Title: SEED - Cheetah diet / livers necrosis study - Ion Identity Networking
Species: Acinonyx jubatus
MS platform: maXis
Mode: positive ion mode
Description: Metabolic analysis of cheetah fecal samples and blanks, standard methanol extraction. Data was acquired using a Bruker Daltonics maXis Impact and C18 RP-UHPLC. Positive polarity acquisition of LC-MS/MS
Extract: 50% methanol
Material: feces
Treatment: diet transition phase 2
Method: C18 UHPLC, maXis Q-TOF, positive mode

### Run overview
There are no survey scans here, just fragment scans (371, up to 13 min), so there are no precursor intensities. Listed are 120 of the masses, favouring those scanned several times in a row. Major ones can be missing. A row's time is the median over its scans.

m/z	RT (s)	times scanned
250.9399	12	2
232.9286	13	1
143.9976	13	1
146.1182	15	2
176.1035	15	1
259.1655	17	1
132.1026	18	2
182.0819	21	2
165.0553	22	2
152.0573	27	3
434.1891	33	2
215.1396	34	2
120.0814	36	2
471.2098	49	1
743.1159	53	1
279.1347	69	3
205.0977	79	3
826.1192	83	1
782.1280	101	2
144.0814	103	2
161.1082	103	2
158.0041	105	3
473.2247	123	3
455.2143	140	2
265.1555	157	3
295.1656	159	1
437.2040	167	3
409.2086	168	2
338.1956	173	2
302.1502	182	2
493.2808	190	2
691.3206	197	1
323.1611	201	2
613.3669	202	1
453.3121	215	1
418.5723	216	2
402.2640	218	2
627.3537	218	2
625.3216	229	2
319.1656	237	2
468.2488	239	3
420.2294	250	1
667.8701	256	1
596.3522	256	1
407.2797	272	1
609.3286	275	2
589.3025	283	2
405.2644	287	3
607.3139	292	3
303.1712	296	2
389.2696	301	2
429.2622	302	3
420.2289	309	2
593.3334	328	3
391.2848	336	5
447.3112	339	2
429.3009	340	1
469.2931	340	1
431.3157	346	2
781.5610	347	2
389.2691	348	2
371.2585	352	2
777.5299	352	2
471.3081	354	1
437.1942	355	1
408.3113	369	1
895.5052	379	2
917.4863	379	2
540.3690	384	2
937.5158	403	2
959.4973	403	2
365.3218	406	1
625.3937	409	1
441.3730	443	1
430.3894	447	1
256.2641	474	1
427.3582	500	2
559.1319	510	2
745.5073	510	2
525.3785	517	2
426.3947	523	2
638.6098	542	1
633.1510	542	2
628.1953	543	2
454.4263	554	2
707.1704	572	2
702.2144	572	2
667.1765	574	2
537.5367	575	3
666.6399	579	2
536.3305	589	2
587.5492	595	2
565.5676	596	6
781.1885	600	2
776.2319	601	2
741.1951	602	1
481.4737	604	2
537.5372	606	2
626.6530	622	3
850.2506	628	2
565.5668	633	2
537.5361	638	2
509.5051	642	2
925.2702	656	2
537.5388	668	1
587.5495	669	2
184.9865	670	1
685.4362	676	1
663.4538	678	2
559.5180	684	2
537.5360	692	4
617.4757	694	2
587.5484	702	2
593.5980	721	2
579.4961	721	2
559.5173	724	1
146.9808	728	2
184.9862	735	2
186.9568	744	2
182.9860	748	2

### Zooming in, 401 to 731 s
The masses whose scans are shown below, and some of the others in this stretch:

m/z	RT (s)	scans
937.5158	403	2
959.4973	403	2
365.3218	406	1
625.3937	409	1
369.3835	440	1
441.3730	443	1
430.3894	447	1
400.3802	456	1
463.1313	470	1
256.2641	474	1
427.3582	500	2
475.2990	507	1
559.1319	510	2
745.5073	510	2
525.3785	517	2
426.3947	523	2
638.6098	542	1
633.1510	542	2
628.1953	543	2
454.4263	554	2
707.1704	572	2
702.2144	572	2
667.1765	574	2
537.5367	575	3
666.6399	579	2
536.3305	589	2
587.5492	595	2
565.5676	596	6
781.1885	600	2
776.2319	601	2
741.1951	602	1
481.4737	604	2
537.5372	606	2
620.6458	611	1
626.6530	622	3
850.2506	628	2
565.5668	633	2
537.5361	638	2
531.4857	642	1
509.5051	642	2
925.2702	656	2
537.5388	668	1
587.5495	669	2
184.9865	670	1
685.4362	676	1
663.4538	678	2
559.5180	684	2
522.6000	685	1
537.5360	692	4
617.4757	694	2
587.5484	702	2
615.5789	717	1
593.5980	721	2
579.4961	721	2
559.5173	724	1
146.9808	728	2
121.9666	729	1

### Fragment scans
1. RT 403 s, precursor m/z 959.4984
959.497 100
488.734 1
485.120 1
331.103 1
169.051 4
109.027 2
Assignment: Ion formula probably C49H76NaO17+. This scan alone may not settle the call.
Fragment ions:
109.027 = C4H6NaO2+
169.051 = C8H9O4+
959.497 = precursor

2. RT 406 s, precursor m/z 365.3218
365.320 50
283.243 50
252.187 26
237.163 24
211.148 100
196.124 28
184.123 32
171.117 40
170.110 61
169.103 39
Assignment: Candidate ion formulas, none certain: C27H41+ 0.41.

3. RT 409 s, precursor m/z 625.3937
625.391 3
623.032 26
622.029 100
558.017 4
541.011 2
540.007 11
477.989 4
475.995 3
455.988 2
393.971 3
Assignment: Ion formula probably C34H57O10+. The call may need more than this one scan. Much of the strong signal is not assigned to this ion.

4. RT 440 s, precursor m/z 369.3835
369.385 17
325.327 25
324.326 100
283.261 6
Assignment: [M+H]+ of C23H48N2O; probably Stearamidopropyl dimethylamine, CCCCCCCCCCCCCCCCCC(=O)NCCCN(C)C or a near isomer. Likely class: Fatty Acyls.
Fragment ions:
324.326 = C21H42NO+ (loss of C2H7N)
369.385 = precursor

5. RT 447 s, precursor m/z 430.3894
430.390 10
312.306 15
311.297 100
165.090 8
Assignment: Composition C25H52NO4+; not identified further. This scan alone may not settle the call.
Fragment ions:
311.297 = C20H39O2+ (loss of C5H13NO2)
430.390 = precursor

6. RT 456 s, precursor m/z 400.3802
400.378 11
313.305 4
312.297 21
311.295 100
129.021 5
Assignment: [M]+ of C24H50NO3; a weak lead is 2-hydroxyethyl-dimethyl-(2-octadecanoyloxyethyl)azanium, CCCCCCCCCCCCCCCCCC(=O)OCC[N+](C)(C)CCO or something close to it.
Fragment ions:
311.295 = C20H39O2+ (loss of C4H11NO)
400.378 = precursor

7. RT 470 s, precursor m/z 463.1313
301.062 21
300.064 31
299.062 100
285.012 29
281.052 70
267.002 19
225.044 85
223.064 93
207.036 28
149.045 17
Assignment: No confident match or formula.

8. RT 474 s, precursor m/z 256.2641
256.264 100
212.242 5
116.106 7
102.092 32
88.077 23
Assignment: Composition C16H34NO+; not identified further. This scan alone may not settle the call.

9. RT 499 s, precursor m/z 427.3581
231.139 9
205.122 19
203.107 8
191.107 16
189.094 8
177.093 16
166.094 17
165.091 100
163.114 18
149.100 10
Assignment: Ion C29H47O2+, likely [M+H]+ of C29H46O2; structure open. Likely class: Prenol lipids. This scan alone may not settle the call.
Fragment ions:
165.091 = C10H13O2+
191.107 = C12H15O2+
203.107 = C13H15O2+
231.139 = C15H19O2+ (loss of C14H28)

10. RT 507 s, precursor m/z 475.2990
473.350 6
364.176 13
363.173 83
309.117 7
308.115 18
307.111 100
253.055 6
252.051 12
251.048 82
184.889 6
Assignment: Ion C28H44O4P+, likely [M+H]+ of C28H43O4P; structure open. Likely class: Organic phosphoric acids and derivatives.
Fragment ions:
251.048 = C12H12O4P+
307.111 = C16H20O4P+ (loss of C12H24)
363.173 = C20H28O4P+ (loss of C8H16)

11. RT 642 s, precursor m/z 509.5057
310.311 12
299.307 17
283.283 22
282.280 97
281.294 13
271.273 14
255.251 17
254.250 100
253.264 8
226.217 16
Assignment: [M+H]+ of C32H64N2O2; a weak lead is N-[2-(tetradecanoylamino)ethyl]hexadecanamide, CCCCCCCCCCCCCCCC(=O)NCCNC(=O)CCCCCCCCCCCCC or something close to it. Likely class: Fatty Acyls.
Fragment ions:
226.217 = C14H28NO+
253.264 = C16H33N2+
254.250 = C16H32NO+
282.280 = C18H36NO+
299.307 = C18H39N2O+
310.311 = C20H40NO+ (loss of C12H25NO)

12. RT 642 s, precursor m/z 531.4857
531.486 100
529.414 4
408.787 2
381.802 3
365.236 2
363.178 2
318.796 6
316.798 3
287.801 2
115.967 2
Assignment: Elutes with scan 11, and the two masses fit one molecule, C32H64N2O2, as [M+H]+ there and [M+Na]+ here. The ion is then C32H64N2NaO2+.

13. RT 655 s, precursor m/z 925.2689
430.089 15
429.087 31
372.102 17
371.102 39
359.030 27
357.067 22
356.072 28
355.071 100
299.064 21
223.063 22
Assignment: Reads as siloxane background ion.

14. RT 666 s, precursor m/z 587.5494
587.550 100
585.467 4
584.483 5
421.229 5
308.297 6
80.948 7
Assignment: Reads as inorganic or metal-containing ion. This scan alone may not settle the call.

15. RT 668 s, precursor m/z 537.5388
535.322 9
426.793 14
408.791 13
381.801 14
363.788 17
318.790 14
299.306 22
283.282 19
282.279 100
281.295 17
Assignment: Composition C34H69N2O2+; not identified further. This scan alone may not settle the call.

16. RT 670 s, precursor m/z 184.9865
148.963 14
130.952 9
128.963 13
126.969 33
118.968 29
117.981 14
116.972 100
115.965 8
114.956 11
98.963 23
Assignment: Reads as inorganic or metal-containing ion.

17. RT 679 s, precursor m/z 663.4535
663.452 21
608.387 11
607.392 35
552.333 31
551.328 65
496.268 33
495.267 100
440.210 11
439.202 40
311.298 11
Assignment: Ion formula probably C42H64O4P+. This ion alone may not settle the call.

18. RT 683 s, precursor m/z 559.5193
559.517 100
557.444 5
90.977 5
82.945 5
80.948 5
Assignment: Reads as inorganic or metal-containing ion.

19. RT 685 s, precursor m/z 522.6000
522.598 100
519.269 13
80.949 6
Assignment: Ion formula probably C36H76N+. This scan alone may not settle the call.

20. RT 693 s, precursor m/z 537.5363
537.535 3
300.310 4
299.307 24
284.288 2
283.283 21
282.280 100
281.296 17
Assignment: [M+H]+ of C34H68N2O2; a weak lead is N-[2-(hexadecanoylamino)ethyl]hexadecanamide, CCCCCCCCCCCCCCCC(=O)NCCNC(=O)CCCCCCCCCCCCCCC or something close to it. Likely class: Fatty Acyls.
Fragment ions:
281.296 = C18H37N2+
282.280 = C18H36NO+
299.307 = C18H39N2O+
537.535 = precursor

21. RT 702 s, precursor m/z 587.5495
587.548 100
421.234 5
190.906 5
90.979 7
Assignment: Reads as inorganic or metal-containing ion. This scan alone may not settle the call.

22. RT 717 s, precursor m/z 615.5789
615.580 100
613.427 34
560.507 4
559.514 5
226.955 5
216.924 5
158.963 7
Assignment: Reads as inorganic or metal-containing ion. This scan alone may not settle the call.

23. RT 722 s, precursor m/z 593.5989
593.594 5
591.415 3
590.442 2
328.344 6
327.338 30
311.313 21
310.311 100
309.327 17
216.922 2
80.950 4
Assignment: [M+H]+ of C38H76N2O2; probably CCCCCCCCCCCCCCCCCC(=O)NCCNC(=O)CCCCCCCCCCCCCCCCC or a near isomer. Likely class: Fatty Acyls.
Fragment ions:
309.327 = C20H41N2+
310.311 = C20H40NO+
327.338 = C20H43N2O+
593.594 = precursor

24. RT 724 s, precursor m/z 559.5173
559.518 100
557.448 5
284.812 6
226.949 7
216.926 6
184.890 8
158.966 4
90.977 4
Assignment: Reads as inorganic or metal-containing ion.

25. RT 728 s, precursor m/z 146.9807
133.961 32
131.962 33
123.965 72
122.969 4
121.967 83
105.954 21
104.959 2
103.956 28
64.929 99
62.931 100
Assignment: Reads as inorganic or metal-containing ion.

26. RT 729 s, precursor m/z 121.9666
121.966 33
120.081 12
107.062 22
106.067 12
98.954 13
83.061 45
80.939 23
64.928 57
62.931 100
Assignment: Reads as inorganic or metal-containing ion.

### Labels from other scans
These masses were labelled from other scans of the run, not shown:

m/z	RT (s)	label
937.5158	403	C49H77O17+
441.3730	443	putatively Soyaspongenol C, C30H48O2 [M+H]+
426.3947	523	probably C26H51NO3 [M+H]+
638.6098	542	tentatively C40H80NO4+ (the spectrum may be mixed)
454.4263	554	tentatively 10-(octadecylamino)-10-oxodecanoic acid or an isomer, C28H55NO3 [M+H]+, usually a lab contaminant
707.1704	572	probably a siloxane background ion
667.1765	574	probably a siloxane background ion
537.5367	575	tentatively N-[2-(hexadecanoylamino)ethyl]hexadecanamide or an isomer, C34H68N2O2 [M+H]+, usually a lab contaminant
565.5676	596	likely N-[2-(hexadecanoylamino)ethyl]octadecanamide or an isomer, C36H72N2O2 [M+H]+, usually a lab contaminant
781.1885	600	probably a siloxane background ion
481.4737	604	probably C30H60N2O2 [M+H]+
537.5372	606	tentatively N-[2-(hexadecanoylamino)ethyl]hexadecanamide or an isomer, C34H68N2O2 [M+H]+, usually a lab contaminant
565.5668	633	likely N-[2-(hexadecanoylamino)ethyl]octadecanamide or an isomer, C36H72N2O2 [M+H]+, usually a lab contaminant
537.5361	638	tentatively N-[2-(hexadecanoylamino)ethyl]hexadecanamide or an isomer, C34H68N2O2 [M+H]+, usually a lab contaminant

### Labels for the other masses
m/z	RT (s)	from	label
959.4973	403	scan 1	tentatively C49H76NaO17+
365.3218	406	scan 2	unknown
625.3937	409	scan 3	tentatively C34H57O10+ (the spectrum may be mixed)
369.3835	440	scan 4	likely Stearamidopropyl dimethylamine or an isomer, C23H48N2O [M+H]+, usually a lab contaminant
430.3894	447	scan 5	probably C25H52NO4+
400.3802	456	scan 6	tentatively 2-hydroxyethyl-dimethyl-(2-octadecanoyloxyethyl)azanium or an isomer, C24H50NO3 [M]+, usually a lab contaminant
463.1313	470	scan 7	unknown
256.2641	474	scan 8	probably C16H34NO+
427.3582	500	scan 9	probably C29H46O2 [M+H]+
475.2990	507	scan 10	probably C28H43O4P [M+H]+
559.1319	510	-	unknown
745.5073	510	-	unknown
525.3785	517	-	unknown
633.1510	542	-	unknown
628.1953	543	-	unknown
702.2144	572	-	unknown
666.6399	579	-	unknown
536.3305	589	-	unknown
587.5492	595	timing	probably [M+Na]+ of the molecule that gives 565.5676 (likely N-[2-(hexadecanoylamino)ethyl]octadecanamide or an isomer), usually a lab contaminant
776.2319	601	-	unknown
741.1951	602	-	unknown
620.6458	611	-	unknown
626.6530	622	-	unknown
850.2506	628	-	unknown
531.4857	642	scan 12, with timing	probably [M+Na]+ of the molecule that gives 509.5051 (C32H64N2O2), usually a lab contaminant
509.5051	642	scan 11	tentatively N-[2-(tetradecanoylamino)ethyl]hexadecanamide or an isomer, C32H64N2O2 [M+H]+, usually a lab contaminant
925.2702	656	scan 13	probably a siloxane background ion
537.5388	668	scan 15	probably C34H69N2O2+
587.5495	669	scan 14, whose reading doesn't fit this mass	unknown
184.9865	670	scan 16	probably an inorganic or metal-containing ion
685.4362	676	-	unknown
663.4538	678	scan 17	tentatively C42H64O4P+
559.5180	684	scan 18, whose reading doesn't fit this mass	unknown
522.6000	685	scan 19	tentatively C36H76N+
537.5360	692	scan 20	tentatively N-[2-(hexadecanoylamino)ethyl]hexadecanamide or an isomer, C34H68N2O2 [M+H]+, usually a lab contaminant
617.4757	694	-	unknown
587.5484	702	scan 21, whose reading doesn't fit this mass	unknown
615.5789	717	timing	probably [M+Na]+ of the molecule that gives 593.5980 (C38H76N2O2), usually a lab contaminant
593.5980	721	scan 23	likely CCCCCCCCCCCCCCCCCC(=O)NCCNC(=O)CCCCCCCCCCCCCCCCC or an isomer, C38H76N2O2 [M+H]+, usually a lab contaminant
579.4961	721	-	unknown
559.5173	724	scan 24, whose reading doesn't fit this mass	unknown
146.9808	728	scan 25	probably an inorganic or metal-containing ion
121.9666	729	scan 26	probably an inorganic or metal-containing ion

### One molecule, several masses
- At 596 s, 2 masses probably come from one molecule, likely N-[2-(hexadecanoylamino)ethyl]octadecanamide or an isomer (C36H72N2O2), usually a lab contaminant: 565.5676 [M+H]+ and 587.5492 [M+Na]+.
- At 642 s, 2 masses probably come from one molecule, tentatively N-[2-(tetradecanoylamino)ethyl]hexadecanamide or an isomer (C32H64N2O2), usually a lab contaminant: 509.5051 [M+H]+ and 531.4857 [M+Na]+.
- At 721 s, 2 masses probably come from one molecule, likely CCCCCCCCCCCCCCCCCC(=O)NCCNC(=O)CCCCCCCCCCCCCCCCC or an isomer (C38H76N2O2), usually a lab contaminant: 593.5980 [M+H]+ and 615.5789 [M+Na]+.